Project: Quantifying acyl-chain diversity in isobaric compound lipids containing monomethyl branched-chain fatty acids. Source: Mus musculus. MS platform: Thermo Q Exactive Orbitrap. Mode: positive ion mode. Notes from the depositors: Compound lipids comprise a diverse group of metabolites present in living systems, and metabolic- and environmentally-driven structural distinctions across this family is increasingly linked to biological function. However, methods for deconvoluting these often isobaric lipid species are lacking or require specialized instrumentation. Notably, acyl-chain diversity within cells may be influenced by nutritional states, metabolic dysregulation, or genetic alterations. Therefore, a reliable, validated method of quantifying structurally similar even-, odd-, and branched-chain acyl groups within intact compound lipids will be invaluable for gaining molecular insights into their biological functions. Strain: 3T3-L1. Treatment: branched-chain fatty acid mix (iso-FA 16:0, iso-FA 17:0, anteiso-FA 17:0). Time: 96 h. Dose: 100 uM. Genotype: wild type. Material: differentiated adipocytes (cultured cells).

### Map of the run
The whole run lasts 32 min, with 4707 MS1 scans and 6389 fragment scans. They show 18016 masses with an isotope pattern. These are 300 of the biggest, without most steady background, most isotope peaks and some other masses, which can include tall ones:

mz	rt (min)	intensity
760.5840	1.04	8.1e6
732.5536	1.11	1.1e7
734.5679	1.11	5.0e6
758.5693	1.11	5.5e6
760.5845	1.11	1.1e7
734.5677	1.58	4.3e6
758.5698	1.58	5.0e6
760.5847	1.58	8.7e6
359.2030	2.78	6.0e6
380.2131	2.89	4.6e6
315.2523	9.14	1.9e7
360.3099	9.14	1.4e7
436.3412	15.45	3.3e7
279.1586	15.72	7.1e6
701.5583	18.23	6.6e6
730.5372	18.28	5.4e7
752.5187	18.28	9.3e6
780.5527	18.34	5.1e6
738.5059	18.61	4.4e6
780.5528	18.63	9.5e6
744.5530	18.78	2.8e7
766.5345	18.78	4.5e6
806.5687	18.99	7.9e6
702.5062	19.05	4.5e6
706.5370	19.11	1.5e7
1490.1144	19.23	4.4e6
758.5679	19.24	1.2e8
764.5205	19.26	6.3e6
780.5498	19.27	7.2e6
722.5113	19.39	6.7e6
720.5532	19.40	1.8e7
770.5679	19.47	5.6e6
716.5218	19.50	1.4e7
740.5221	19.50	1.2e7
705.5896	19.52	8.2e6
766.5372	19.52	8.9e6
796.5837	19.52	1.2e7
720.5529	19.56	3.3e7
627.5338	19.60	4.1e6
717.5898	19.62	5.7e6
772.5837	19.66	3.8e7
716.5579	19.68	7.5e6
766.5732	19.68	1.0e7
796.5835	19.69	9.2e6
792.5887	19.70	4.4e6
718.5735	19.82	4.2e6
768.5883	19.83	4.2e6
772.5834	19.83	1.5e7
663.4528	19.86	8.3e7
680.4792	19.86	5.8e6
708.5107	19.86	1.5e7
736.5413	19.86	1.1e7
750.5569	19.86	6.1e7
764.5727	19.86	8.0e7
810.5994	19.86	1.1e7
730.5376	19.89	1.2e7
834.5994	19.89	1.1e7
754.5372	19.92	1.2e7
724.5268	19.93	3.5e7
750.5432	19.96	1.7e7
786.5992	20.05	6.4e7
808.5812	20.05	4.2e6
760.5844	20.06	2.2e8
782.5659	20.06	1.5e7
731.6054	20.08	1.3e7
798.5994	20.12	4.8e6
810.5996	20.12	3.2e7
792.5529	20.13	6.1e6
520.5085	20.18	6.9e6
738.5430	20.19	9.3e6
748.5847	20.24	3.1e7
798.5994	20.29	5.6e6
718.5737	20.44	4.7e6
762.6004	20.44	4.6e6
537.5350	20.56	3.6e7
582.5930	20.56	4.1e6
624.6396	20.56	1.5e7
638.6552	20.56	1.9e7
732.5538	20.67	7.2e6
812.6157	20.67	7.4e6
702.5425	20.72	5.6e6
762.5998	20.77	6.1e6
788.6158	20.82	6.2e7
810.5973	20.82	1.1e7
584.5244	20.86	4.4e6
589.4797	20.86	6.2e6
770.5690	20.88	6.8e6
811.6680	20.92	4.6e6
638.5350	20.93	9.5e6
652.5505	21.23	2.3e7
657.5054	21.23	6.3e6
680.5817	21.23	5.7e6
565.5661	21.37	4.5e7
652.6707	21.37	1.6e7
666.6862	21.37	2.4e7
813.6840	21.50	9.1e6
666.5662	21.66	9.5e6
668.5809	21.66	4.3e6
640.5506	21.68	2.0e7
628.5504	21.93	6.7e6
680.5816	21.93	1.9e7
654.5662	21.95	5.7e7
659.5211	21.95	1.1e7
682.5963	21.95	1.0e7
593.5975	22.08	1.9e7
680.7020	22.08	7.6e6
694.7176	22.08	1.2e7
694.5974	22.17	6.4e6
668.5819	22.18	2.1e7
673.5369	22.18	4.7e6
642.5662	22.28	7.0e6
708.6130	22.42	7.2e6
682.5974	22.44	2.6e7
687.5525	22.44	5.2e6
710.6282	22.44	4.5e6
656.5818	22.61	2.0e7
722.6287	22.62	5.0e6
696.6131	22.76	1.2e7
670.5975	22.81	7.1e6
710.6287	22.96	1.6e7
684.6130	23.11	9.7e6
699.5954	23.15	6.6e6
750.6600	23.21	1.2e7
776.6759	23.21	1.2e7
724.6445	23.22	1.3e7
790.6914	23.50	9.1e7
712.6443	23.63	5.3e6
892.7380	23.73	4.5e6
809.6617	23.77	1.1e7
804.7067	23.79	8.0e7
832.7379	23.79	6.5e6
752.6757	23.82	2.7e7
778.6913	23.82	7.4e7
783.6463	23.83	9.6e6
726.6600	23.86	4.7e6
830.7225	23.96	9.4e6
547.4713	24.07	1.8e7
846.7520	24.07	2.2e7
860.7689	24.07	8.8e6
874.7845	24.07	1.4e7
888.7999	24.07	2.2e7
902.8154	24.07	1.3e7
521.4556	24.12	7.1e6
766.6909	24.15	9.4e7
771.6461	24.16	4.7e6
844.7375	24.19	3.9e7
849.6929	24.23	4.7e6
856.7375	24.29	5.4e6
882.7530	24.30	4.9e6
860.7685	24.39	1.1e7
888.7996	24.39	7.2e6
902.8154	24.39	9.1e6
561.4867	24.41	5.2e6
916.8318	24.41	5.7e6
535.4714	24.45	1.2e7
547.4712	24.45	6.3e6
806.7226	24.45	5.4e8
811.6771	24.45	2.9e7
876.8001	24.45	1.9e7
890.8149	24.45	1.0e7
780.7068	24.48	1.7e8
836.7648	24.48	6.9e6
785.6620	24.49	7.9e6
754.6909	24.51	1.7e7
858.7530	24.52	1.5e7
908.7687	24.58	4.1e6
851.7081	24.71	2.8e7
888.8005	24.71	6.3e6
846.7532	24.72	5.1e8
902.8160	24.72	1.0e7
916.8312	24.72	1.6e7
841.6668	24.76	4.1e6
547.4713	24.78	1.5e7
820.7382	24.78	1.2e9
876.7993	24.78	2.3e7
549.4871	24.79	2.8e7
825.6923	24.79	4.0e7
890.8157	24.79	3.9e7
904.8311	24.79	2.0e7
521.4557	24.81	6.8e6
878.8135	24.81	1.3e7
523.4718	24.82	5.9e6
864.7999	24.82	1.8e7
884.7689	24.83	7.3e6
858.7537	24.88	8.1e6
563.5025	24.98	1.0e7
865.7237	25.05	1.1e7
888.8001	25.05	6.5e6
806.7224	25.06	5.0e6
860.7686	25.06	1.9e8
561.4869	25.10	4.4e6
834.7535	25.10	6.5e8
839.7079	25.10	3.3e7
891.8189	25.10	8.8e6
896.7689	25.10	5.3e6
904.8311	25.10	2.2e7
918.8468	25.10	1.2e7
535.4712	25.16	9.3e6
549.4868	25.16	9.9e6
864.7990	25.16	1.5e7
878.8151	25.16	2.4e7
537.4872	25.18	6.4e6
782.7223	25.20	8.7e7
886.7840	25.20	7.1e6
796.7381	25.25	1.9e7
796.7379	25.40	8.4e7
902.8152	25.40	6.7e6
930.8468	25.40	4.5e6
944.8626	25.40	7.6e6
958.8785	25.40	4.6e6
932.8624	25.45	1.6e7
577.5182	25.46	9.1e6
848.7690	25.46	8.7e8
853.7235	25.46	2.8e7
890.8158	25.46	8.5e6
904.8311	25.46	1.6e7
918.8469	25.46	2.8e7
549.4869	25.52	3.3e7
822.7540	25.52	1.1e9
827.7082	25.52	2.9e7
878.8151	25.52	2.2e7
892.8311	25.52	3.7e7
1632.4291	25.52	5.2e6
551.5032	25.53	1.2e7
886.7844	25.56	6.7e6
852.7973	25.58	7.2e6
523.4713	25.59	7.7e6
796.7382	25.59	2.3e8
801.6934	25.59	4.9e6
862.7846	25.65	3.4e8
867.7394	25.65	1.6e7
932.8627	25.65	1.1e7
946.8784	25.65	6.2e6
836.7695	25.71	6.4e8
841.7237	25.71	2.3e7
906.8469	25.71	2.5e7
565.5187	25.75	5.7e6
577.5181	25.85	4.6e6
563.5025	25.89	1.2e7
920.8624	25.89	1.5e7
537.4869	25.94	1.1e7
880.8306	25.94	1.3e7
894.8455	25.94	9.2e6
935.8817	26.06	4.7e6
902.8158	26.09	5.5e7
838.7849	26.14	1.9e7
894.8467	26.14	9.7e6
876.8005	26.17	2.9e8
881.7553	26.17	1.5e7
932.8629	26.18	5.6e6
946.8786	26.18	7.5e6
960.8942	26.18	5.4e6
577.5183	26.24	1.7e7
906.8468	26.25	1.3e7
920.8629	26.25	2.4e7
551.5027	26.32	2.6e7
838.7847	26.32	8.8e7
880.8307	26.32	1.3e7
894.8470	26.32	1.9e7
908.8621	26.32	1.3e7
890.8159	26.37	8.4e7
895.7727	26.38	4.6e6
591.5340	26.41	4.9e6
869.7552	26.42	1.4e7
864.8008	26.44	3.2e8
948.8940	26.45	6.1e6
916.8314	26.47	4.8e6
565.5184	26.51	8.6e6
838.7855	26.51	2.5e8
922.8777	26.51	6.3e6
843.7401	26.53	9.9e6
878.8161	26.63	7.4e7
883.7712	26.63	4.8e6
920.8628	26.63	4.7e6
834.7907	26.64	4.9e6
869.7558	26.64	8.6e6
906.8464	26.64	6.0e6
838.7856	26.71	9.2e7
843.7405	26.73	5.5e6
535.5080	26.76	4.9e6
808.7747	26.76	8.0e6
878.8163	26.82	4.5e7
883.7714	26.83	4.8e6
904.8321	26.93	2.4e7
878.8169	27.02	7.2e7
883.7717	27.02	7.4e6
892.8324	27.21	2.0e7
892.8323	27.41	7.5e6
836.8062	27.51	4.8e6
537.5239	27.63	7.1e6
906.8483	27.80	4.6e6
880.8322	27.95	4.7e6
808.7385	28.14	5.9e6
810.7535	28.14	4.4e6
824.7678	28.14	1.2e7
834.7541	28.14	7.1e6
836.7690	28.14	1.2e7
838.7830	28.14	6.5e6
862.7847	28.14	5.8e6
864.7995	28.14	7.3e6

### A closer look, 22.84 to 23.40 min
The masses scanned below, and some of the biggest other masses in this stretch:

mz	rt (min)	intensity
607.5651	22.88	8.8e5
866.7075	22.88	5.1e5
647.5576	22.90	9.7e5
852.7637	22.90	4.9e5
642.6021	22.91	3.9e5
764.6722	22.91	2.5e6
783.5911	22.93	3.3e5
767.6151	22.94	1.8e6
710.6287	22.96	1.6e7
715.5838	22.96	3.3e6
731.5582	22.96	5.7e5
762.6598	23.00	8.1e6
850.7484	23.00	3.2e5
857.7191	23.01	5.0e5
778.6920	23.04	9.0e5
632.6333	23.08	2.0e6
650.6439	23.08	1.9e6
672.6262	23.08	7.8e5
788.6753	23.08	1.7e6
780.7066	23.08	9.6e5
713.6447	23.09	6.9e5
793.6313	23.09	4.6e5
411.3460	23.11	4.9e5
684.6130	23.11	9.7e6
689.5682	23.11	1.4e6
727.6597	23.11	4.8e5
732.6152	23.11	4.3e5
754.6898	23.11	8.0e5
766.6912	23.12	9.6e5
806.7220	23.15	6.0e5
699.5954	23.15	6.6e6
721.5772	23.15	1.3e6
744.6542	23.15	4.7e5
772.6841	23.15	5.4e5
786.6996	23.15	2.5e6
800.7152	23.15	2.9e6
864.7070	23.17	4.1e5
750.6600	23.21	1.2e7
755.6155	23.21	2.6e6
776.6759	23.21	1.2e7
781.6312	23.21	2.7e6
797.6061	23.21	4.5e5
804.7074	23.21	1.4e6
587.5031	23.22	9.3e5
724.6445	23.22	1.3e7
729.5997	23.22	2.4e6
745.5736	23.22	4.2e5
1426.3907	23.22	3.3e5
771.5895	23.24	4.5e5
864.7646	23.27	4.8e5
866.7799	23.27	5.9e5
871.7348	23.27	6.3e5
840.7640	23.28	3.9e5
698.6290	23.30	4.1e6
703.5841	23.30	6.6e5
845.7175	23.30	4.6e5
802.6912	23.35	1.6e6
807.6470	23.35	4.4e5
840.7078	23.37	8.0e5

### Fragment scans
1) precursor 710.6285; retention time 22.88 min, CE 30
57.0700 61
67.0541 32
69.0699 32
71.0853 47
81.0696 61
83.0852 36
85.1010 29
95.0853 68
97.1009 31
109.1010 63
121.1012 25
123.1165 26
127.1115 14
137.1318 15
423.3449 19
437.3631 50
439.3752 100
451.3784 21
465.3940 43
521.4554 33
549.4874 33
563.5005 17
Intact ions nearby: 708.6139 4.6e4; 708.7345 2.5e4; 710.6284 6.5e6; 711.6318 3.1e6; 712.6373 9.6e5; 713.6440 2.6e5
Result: triacylglycerol; TG 40:1; C43H80O6; [M+NH4]+.
Annotated peaks: 57.0700: C4H9+ | 67.0541: C5H7+ | 69.0699: C5H9+ | 71.0853: C5H11+ | 81.0696: C6H9+ | 83.0852: C6H11+ | 85.1010: C6H13+ | 95.0853: C7H11+ | 97.1009: C7H13+ | 109.1010: C8H13+ | 121.1012: C9H13+ | 123.1165: C9H15+ | 127.1115: C8H15O+ | 137.1318: C10H17+ | 423.3449: C26H47O4+ | 451.3784: C28H51O4+ | 465.3940: C29H53O4+ | 521.4554: C33H61O4+ | 549.4874: C35H65O4+ | 563.5005: C36H67O4+

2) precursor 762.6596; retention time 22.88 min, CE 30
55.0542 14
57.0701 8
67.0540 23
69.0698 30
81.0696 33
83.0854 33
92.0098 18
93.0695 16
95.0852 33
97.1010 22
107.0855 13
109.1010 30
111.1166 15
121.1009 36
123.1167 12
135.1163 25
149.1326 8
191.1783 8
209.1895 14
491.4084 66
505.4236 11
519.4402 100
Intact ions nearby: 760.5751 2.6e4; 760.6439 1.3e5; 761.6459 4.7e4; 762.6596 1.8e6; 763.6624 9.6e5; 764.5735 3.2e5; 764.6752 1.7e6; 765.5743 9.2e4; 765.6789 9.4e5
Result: [M+NH4]+ of TG 44:3, C47H84O6 (rule-based lipid annotation).
Annotated peaks: 55.0542: C4H7+ | 57.0701: C4H9+ | 67.0540: C5H7+ | 69.0698: C5H9+ | 81.0696: C6H9+ | 83.0854: C6H11+ | 93.0695: C7H9+ | 95.0852: C7H11+ | 97.1010: C7H13+ | 107.0855: C8H11+ | 109.1010: C8H13+ | 111.1166: C8H15+ | 121.1009: C9H13+ | 123.1167: C9H15+ | 135.1163: C10H15+ | 149.1326: C11H17+ | 191.1783: C14H23+ | 209.1895: C14H25O+ | 491.4084: C31H55O4+ | 505.4236: C32H57O4+ | 519.4402: C33H59O4+

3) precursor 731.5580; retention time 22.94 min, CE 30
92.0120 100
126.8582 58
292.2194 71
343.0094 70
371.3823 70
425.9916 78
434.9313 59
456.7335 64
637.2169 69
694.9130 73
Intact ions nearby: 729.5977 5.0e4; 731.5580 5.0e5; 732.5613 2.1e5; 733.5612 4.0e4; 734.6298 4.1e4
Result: Comes out with scan 1, and together they fit one molecule, C43H80O6, as [M+NH4]+ there and [M+K]+ here. The ion is then C43H80KO6+.

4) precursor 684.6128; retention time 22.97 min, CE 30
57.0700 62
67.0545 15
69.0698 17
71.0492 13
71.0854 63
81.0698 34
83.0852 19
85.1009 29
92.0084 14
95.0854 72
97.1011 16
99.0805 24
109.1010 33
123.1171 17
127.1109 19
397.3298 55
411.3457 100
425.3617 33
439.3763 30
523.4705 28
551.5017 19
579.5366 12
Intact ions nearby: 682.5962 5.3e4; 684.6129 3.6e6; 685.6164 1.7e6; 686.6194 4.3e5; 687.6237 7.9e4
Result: Lipid: TG 38:0 (C41H78O6, [M+NH4]+).
Annotated peaks: 57.0700: C4H9+ | 67.0545: C5H7+ | 69.0698: C5H9+ | 71.0492: C4H7O+ | 71.0854: C5H11+ | 81.0698: C6H9+ | 83.0852: C6H11+ | 85.1009: C6H13+ | 95.0854: C7H11+ | 97.1011: C7H13+ | 99.0805: C6H11O+ | 109.1010: C8H13+ | 123.1171: C9H15+ | 127.1109: C8H15O+ | 397.3298: C24H45O4+ | 411.3457: C25H47O4+ | 425.3617: C26H49O4+ | 439.3763: C27H51O4+ | 523.4705: C33H63O4+ | 551.5017: C35H67O4+ | 579.5366: C40H69NO+•

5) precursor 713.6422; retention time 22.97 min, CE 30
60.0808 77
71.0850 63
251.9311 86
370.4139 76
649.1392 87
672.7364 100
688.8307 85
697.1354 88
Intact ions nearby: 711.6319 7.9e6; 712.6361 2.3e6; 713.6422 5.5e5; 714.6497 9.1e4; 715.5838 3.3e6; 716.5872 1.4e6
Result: Best ion formula, uncertain: C42H85N2O6+. This ion alone may not settle the call. Much of the strong signal is not assigned to this ion.

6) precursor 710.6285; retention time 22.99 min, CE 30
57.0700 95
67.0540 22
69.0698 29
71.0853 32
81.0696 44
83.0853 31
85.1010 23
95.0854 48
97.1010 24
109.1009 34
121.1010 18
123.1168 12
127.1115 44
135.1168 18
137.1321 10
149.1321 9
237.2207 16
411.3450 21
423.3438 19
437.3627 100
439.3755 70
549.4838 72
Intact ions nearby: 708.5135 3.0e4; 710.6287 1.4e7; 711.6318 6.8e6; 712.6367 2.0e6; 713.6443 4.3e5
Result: Level 3: TG 40:1 | C43H80O6 | [M+NH4]+.
Annotated peaks: 57.0700: C4H9+ | 67.0540: C5H7+ | 69.0698: C5H9+ | 71.0853: C5H11+ | 81.0696: C6H9+ | 83.0853: C6H11+ | 85.1010: C6H13+ | 95.0854: C7H11+ | 97.1010: C7H13+ | 109.1009: C8H13+ | 121.1010: C9H13+ | 123.1168: C9H15+ | 127.1115: C8H15O+ | 135.1168: C10H15+ | 137.1321: C10H17+ | 149.1321: C11H17+ | 237.2207: C16H29O+ | 411.3450: C25H47O4+ | 437.3627: C27H49O4+

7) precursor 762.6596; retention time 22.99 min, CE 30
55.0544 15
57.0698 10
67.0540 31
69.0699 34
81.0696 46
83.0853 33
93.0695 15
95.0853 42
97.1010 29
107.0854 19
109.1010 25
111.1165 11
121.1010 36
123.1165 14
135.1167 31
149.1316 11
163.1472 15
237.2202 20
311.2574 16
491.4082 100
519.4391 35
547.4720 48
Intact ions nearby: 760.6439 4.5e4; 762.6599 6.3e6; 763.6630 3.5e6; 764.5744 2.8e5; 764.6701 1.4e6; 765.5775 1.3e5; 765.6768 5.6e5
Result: triacylglycerol; TG 44:3; C47H84O6; [M+NH4]+.
Annotated peaks: 55.0544: C4H7+ | 57.0698: C4H9+ | 67.0540: C5H7+ | 69.0699: C5H9+ | 81.0696: C6H9+ | 83.0853: C6H11+ | 93.0695: C7H9+ | 95.0853: C7H11+ | 97.1010: C7H13+ | 107.0854: C8H11+ | 109.1010: C8H13+ | 111.1165: C8H15+ | 121.1010: C9H13+ | 123.1165: C9H15+ | 135.1167: C10H15+ | 149.1316: C11H17+ | 163.1472: C12H19+ | 237.2202: C16H29O+ | 311.2574: C19H35O3+ | 491.4082: C31H55O4+ | 519.4391: C33H59O4+ | 547.4720: C35H63O4+

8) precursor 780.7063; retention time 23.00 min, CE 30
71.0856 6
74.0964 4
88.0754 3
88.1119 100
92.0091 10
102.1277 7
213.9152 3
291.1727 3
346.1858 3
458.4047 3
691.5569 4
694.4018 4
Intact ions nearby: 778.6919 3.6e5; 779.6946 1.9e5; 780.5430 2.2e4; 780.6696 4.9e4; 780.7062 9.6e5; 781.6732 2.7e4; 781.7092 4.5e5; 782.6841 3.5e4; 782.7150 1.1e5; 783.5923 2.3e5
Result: Ion formula C48H94NO6+; adduct and structure open. (p = 0.95). Likely class: Glycerolipids.
Annotated peaks: 71.0856: C5H11+

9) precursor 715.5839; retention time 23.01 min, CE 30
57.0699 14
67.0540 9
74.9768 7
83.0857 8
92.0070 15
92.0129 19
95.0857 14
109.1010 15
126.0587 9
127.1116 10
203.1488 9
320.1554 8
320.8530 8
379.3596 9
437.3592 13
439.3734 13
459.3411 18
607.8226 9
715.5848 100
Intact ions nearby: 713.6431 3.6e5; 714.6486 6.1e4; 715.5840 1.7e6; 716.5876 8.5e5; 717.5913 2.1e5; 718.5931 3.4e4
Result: Appears at about the same time as scan 1, and together they fit one molecule, C43H80O6, as [M+NH4]+ there and [M+Na]+ here. So this ion is probably C43H80NaO6+.

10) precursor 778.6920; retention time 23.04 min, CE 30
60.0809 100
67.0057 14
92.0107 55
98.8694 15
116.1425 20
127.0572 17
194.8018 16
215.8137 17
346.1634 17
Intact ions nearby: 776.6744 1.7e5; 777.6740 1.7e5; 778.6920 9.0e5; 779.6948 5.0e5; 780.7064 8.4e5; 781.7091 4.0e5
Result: Best ion formula, uncertain: C48H92NO6+. (p = 0.51)

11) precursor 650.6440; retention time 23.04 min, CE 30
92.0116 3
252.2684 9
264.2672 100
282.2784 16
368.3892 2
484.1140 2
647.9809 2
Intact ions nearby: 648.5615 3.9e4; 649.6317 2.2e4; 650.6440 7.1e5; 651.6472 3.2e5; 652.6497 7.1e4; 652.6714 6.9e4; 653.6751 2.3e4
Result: Cer 18:1;O2/24:0, C42H83NO3, [M+H]+; ceramide by its class-specific fragments.
Annotated peaks: 252.2684: C17H34N+ | 264.2672: C18H34N+ | 282.2784: C18H36NO+

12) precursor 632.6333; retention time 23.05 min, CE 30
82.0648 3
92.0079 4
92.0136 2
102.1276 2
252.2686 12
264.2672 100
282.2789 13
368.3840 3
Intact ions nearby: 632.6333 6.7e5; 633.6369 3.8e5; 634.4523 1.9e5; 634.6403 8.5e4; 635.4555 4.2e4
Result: [M+H-H2O]+ of Cer 18:1;O2/24:0, C42H83NO3 (rule-based lipid annotation).
Annotated peaks: 252.2686: C17H34N+ | 264.2672: C18H34N+ | 282.2789: C18H36NO+

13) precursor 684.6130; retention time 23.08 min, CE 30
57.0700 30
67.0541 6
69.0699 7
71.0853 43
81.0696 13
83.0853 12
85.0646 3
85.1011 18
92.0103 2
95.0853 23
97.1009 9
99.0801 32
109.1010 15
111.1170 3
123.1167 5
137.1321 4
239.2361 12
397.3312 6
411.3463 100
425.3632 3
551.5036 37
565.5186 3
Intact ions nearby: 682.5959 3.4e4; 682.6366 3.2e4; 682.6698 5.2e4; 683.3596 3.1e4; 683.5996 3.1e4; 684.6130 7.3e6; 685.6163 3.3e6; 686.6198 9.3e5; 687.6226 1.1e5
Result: [M+NH4]+ of TG 38:0, C41H78O6 (rule-based lipid annotation). Sum composition; the individual chains are not resolved.
Annotated peaks: 57.0700: C4H9+ | 67.0541: C5H7+ | 69.0699: C5H9+ | 71.0853: C5H11+ | 81.0696: C6H9+ | 83.0853: C6H11+ | 85.1011: C6H13+ | 95.0853: C7H11+ | 97.1009: C7H13+ | 99.0801: C6H11O+ | 109.1010: C8H13+ | 123.1167: C9H15+ | 137.1321: C10H17+ | 239.2361: C16H31O+ | 397.3312: C24H45O4+ | 411.3463: C25H47O4+ | 551.5036: C35H67O4+

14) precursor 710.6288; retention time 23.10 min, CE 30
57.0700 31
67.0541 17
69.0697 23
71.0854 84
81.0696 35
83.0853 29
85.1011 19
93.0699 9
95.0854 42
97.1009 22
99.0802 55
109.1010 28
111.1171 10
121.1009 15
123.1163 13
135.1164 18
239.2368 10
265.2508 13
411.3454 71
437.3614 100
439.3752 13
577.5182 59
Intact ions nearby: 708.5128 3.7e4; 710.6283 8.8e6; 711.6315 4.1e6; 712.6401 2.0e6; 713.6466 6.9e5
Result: triacylglycerol; TG 40:1; C43H80O6; [M+NH4]+.
Annotated peaks: 57.0700: C4H9+ | 67.0541: C5H7+ | 69.0697: C5H9+ | 71.0854: C5H11+ | 81.0696: C6H9+ | 83.0853: C6H11+ | 85.1011: C6H13+ | 93.0699: C7H9+ | 95.0854: C7H11+ | 97.1009: C7H13+ | 99.0802: C6H11O+ | 109.1010: C8H13+ | 111.1171: C8H15+ | 121.1009: C9H13+ | 123.1163: C9H15+ | 135.1164: C10H15+ | 239.2368: C16H31O+ | 411.3454: C25H47O4+ | 437.3614: C27H49O4+ | 577.5182: C37H69O4+

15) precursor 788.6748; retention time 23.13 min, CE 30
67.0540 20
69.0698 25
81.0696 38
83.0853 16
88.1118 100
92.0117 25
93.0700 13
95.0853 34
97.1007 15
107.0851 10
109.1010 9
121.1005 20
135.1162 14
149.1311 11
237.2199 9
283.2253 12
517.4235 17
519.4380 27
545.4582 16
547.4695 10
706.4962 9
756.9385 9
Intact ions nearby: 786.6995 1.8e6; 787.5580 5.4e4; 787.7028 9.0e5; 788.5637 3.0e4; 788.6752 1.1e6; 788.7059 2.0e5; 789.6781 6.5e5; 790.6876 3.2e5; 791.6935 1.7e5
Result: Ion formula C49H90NO6+; adduct and structure open. (p = 0.97). Likely class: Glycerolipids.
Annotated peaks: 67.0540: C5H7+ | 69.0698: C5H9+ | 81.0696: C6H9+ | 83.0853: C6H11+ | 93.0700: C7H9+ | 95.0853: C7H11+ | 97.1007: C7H13+ | 107.0851: C8H11+ | 109.1010: C8H13+ | 121.1005: C9H13+ | 135.1162: C10H15+ | 237.2199: C16H29O+ | 283.2253: C17H31O3+ | 517.4235: C33H57O4+ | 519.4380: C33H59O4+ | 547.4695: C35H63O4+

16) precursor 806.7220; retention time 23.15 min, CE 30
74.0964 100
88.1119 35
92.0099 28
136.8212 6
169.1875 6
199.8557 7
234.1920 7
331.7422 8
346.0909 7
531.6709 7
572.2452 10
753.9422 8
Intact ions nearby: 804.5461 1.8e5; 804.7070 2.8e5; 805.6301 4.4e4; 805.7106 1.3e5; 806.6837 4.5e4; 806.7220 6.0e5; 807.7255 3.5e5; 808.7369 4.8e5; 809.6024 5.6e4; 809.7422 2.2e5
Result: Ion formula C50H96NO6+; adduct and structure open. (p = 0.91) Likely class: Glycerolipids. A better scan would help confirm this.

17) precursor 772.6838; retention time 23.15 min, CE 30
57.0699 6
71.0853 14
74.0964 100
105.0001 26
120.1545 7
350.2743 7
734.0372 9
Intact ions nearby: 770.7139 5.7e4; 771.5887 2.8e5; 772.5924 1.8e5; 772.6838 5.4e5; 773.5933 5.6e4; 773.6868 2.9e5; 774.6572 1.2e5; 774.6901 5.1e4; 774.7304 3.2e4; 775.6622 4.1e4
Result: Low-mass fragments fit 74.0964 C4H12N+, 71.0853 C5H11+, 57.0699 C4H9+.

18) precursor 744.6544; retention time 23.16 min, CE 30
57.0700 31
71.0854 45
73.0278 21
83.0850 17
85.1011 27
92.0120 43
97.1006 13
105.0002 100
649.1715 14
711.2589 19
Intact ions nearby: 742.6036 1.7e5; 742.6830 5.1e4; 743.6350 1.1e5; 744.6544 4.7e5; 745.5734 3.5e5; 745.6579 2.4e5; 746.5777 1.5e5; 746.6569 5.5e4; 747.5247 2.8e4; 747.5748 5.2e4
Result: Best ion formula, uncertain: C44H90NO5S+. (p = 0.78).
Annotated peaks: 57.0700: C4H9+ | 71.0854: C5H11+ | 73.0278: C3H5O2+ | 83.0850: C6H11+ | 85.1011: C6H13+ | 97.1006: C7H13+ | 105.0002: C3H5O2S+

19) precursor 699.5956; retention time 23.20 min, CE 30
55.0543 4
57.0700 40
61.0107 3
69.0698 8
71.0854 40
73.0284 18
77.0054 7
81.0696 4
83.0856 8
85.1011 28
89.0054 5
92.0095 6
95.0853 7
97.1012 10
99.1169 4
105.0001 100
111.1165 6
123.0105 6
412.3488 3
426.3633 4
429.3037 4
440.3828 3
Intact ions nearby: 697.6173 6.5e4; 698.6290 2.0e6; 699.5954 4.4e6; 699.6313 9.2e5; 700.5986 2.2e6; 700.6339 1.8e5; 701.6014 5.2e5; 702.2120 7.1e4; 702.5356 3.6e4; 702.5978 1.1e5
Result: Likely formula C42H82O5S ([M+H]+, ion C42H83O5S+). (p = 0.71).
Ranked candidates for C42H82O5S [M+H]+: octadecyl 3-(3-octadecoxy-3-oxopropyl)sulfinylpropanoate, CCCCCCCCCCCCCCCCCCOC(=O)CCS(=O)CCC(=O)OCCCCCCCCCCCCCCCCCC 0.26 | something else 0.74
Annotated peaks: 57.0700: C4H9+ | 69.0698: C5H9+ | 71.0854: C5H11+ | 73.0284: C3H5O2+ | 77.0054: C2H5OS+ | 83.0856: C6H11+ | 85.1011: C6H13+ | 89.0054: C3H5OS+ | 95.0853: C7H11+ | 97.1012: C7H13+ | 105.0001: C3H5O2S+ | 111.1165: C8H15+ | 123.0105: C3H7O3S+

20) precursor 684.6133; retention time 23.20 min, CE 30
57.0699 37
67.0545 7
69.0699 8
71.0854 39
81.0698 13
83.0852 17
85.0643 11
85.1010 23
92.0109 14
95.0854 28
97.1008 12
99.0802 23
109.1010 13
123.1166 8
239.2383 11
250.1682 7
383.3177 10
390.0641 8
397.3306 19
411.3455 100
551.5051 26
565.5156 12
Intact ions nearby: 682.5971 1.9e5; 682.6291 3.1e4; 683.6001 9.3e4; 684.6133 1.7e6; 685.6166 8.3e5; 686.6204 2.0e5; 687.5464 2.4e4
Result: Ion formula C41H82NO6+; adduct and structure open. (p = 1.00). Likely class: Glycerolipids.
Annotated peaks: 57.0699: C4H9+ | 67.0545: C5H7+ | 69.0699: C5H9+ | 71.0854: C5H11+ | 81.0698: C6H9+ | 83.0852: C6H11+ | 85.0643: C5H9O+ | 85.1010: C6H13+ | 95.0854: C7H11+ | 97.1008: C7H13+ | 99.0802: C6H11O+ | 109.1010: C8H13+ | 123.1166: C9H15+ | 397.3306: C24H45O4+ | 411.3455: C25H47O4+ | 551.5051: C38H65NO+•

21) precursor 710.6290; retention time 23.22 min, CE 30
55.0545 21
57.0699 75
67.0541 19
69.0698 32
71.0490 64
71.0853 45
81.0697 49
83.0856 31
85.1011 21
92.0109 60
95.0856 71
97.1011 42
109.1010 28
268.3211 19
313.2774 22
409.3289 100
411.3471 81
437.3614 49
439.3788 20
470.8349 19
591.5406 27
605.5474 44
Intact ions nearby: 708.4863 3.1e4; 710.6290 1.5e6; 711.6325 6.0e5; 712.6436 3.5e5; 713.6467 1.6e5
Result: Ion formula C43H84NO6+; adduct and structure open. (p = 1.00). Likely class: Glycerolipids.
Annotated peaks: 55.0545: C4H7+ | 57.0699: C4H9+ | 67.0541: C5H7+ | 69.0698: C5H9+ | 71.0490: C4H7O+ | 71.0853: C5H11+ | 81.0697: C6H9+ | 83.0856: C6H11+ | 85.1011: C6H13+ | 95.0856: C7H11+ | 97.1011: C7H13+ | 109.1010: C8H13+ | 411.3471: C25H47O4+ | 437.3614: C27H49O4+ | 605.5474: C39H73O4+

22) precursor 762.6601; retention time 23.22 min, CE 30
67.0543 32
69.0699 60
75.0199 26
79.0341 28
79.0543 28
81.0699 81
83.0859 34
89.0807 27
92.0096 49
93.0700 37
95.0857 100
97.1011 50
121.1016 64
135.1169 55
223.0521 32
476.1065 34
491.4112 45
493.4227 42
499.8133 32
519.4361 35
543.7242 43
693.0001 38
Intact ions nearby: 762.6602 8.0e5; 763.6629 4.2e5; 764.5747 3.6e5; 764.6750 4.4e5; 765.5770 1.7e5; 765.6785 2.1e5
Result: Best ion formula, uncertain: C47H88NO6+.
Annotated peaks: 67.0543: C5H7+ | 69.0699: C5H9+ | 79.0543: C6H7+ | 81.0699: C6H9+ | 83.0859: C6H11+ | 93.0700: C7H9+ | 95.0857: C7H11+ | 97.1011: C7H13+ | 121.1016: C9H13+ | 135.1169: C10H15+ | 493.4227: C31H57O4+

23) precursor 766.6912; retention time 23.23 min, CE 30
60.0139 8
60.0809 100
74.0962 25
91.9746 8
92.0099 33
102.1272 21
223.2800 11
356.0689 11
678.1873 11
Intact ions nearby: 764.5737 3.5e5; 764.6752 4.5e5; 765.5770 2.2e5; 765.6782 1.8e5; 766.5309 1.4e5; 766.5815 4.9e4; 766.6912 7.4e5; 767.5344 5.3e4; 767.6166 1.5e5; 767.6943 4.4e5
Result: Best ion formula, uncertain: C47H92NO6+. (p = 0.52)

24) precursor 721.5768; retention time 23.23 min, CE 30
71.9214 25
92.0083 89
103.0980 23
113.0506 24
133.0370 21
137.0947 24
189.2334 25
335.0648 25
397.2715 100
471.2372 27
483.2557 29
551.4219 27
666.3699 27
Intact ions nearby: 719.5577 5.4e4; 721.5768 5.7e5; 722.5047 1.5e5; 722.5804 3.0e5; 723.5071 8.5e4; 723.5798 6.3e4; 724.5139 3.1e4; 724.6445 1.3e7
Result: Elutes with scan 19, and the two masses fit one molecule, C42H82O5S, as [M+H]+ there and [M+Na]+ here. So this ion is probably C42H82NaO5S+.

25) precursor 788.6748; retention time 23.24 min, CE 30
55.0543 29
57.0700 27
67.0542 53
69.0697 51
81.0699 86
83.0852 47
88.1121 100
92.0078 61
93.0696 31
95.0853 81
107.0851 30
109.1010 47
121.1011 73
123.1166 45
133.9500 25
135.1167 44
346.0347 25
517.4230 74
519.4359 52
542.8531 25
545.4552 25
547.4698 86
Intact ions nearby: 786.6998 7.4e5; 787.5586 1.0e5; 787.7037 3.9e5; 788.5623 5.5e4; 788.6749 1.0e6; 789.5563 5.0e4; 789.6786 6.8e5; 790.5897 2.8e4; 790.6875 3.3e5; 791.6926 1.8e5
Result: Ion formula C49H90NO6+; adduct and structure open. (p = 0.97). Likely class: Glycerolipids.
Annotated peaks: 55.0543: C4H7+ | 57.0700: C4H9+ | 67.0542: C5H7+ | 69.0697: C5H9+ | 81.0699: C6H9+ | 83.0852: C6H11+ | 93.0696: C7H9+ | 95.0853: C7H11+ | 107.0851: C8H11+ | 109.1010: C8H13+ | 121.1011: C9H13+ | 123.1166: C9H15+ | 135.1167: C10H15+ | 517.4230: C33H57O4+ | 545.4552: C35H61O4+ | 547.4698: C35H63O4+

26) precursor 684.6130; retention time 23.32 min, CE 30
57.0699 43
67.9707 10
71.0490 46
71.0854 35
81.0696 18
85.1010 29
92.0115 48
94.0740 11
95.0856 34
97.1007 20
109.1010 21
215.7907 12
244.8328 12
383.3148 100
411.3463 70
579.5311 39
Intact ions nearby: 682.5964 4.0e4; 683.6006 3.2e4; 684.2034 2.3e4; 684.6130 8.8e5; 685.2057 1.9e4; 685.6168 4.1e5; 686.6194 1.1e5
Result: Likely formula C41H78O6 ([M+NH4]+, ion C41H82NO6+). (p = 0.97). Likely class: Glycerolipids.
Annotated peaks: 57.0699: C4H9+ | 71.0490: C4H7O+ | 71.0854: C5H11+ | 81.0696: C6H9+ | 85.1010: C6H13+ | 95.0856: C7H11+ | 97.1007: C7H13+ | 109.1010: C8H13+ | 383.3148: C23H43O4+ | 411.3463: C25H47O4+

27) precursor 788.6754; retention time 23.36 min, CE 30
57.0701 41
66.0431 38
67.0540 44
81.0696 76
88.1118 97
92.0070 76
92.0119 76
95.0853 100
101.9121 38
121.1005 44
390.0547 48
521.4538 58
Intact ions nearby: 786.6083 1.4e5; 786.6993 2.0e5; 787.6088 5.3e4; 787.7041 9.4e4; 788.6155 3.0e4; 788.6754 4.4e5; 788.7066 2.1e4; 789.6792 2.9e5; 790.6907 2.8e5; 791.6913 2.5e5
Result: Best ion formula, uncertain: C49H90NO6+. (p = 0.84). Likely class: Glycerolipids.
Annotated peaks: 57.0701: C4H9+ | 67.0540: C5H7+ | 81.0696: C6H9+ | 95.0853: C7H11+ | 121.1005: C9H13+ | 521.4538: C33H61O4+

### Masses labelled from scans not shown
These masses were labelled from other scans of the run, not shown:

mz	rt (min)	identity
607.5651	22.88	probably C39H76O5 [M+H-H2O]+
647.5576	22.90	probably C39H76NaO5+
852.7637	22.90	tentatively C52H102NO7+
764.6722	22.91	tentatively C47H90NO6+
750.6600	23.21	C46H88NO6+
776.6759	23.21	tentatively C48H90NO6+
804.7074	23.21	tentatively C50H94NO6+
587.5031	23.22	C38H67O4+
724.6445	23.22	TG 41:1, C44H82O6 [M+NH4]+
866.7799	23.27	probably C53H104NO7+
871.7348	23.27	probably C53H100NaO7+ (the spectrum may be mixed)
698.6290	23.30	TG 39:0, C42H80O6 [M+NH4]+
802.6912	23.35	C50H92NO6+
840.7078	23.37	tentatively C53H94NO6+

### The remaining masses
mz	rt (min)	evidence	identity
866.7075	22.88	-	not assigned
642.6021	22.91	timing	probably [M+NH4]+ of the molecule that gives 607.5651 (C39H76O5)
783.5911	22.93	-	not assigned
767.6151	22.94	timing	probably [M+Na]+ of the molecule that gives 762.6598 (TG 44:3)
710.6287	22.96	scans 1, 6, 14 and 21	TG 40:1, C43H80O6 [M+NH4]+
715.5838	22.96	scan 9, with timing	probably [M+Na]+ of the molecule that gives 710.6287 (TG 40:1)
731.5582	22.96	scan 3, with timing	probably [M+K]+ of the molecule that gives 710.6287 (TG 40:1)
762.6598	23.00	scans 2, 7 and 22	TG 44:3, C47H84O6 [M+NH4]+
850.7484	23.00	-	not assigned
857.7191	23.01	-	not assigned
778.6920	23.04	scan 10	tentatively C48H92NO6+
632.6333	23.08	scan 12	Cer 18:1;O2/24:0, C42H83NO3 [M+H-H2O]+
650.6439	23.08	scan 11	Cer 18:1;O2/24:0, C42H83NO3 [M+H]+
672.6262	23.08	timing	probably [M+Na]+ of the molecule that gives 650.6439 (Cer 18:1;O2/24:0)
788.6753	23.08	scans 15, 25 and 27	C49H90NO6+
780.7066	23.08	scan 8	C48H94NO6+
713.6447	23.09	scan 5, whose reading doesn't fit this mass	not assigned
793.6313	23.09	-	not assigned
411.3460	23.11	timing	probably an in-source fragment of the molecule that gives 684.6130 (TG 38:0)
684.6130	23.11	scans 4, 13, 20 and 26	TG 38:0, C41H78O6 [M+NH4]+
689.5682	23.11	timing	probably [M+Na]+ of the molecule that gives 684.6130 (TG 38:0)
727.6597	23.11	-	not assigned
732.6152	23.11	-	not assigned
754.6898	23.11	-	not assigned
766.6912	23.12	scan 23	tentatively C47H92NO6+
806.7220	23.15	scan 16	probably C50H96NO6+
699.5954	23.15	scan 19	probably C42H82O5S [M+H]+
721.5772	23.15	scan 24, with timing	probably [M+Na]+ of the molecule that gives 699.5954 (C42H82O5S)
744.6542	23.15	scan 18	tentatively C44H90NO5S+
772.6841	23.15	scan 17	not assigned
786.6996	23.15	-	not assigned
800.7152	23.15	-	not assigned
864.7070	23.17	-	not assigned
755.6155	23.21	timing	probably [M+Na]+ of the molecule that gives 750.6600 (C46H84O6)
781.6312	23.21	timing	probably [M+Na]+ of the molecule that gives 776.6759 (tentatively C48H86O6)
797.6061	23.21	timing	probably [M+K]+ of the molecule that gives 776.6759 (tentatively C48H86O6)
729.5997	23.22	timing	probably [M+Na]+ of the molecule that gives 724.6445 (TG 41:1)
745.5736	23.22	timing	probably [M+K]+ of the molecule that gives 724.6445 (TG 41:1)
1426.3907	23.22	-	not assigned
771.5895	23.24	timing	probably [M+K]+ of the molecule that gives 750.6600 (C46H84O6)
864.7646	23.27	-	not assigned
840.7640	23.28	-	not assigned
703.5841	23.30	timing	probably [M+Na]+ of the molecule that gives 698.6290 (TG 39:0)
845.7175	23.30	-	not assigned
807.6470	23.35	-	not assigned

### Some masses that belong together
- At 22.88 min, 2 masses probably come from one molecule, C39H76O5: 607.5651 [M+H-H2O]+ and 642.6021 [M+NH4]+.
- At 22.96 min, 3 masses probably come from one molecule, TG 40:1 (C43H80O6): 710.6287 [M+NH4]+, 715.5838 [M+Na]+ and 731.5582 [M+K]+.
- At 23.00 min, 2 masses probably come from one molecule, TG 44:3 (C47H84O6): 762.6598 [M+NH4]+ and 767.6151 [M+Na]+.
- At 23.08 min, 2 masses probably come from one molecule, Cer 18:1;O2/24:0 (C42H83NO3): 650.6439 [M+H]+ and 672.6262 [M+Na]+.
- At 23.11 min, 3 masses probably come from one molecule, TG 38:0 (C41H78O6): 684.6130 [M+NH4]+, 689.5682 [M+Na]+ and 411.3460 fragment.
- At 23.15 min, 2 masses probably come from one molecule, C42H82O5S: 699.5954 [M+H]+ and 721.5772 [M+Na]+.
- At 23.21 min, 3 masses probably come from one molecule, C46H84O6: 750.6600 [M+NH4]+, 755.6155 [M+Na]+ and 771.5895 [M+K]+.
- At 23.21 min, 3 masses probably come from one molecule, C48H86O6: 776.6759 [M+NH4]+, 781.6312 [M+Na]+ and 797.6061 [M+K]+.
- At 23.22 min, 3 masses probably come from one molecule, TG 41:1 (C44H82O6): 724.6445 [M+NH4]+, 729.5997 [M+Na]+ and 745.5736 [M+K]+.
- At 23.30 min, 2 masses probably come from one molecule, TG 39:0 (C42H80O6): 698.6290 [M+NH4]+ and 703.5841 [M+Na]+.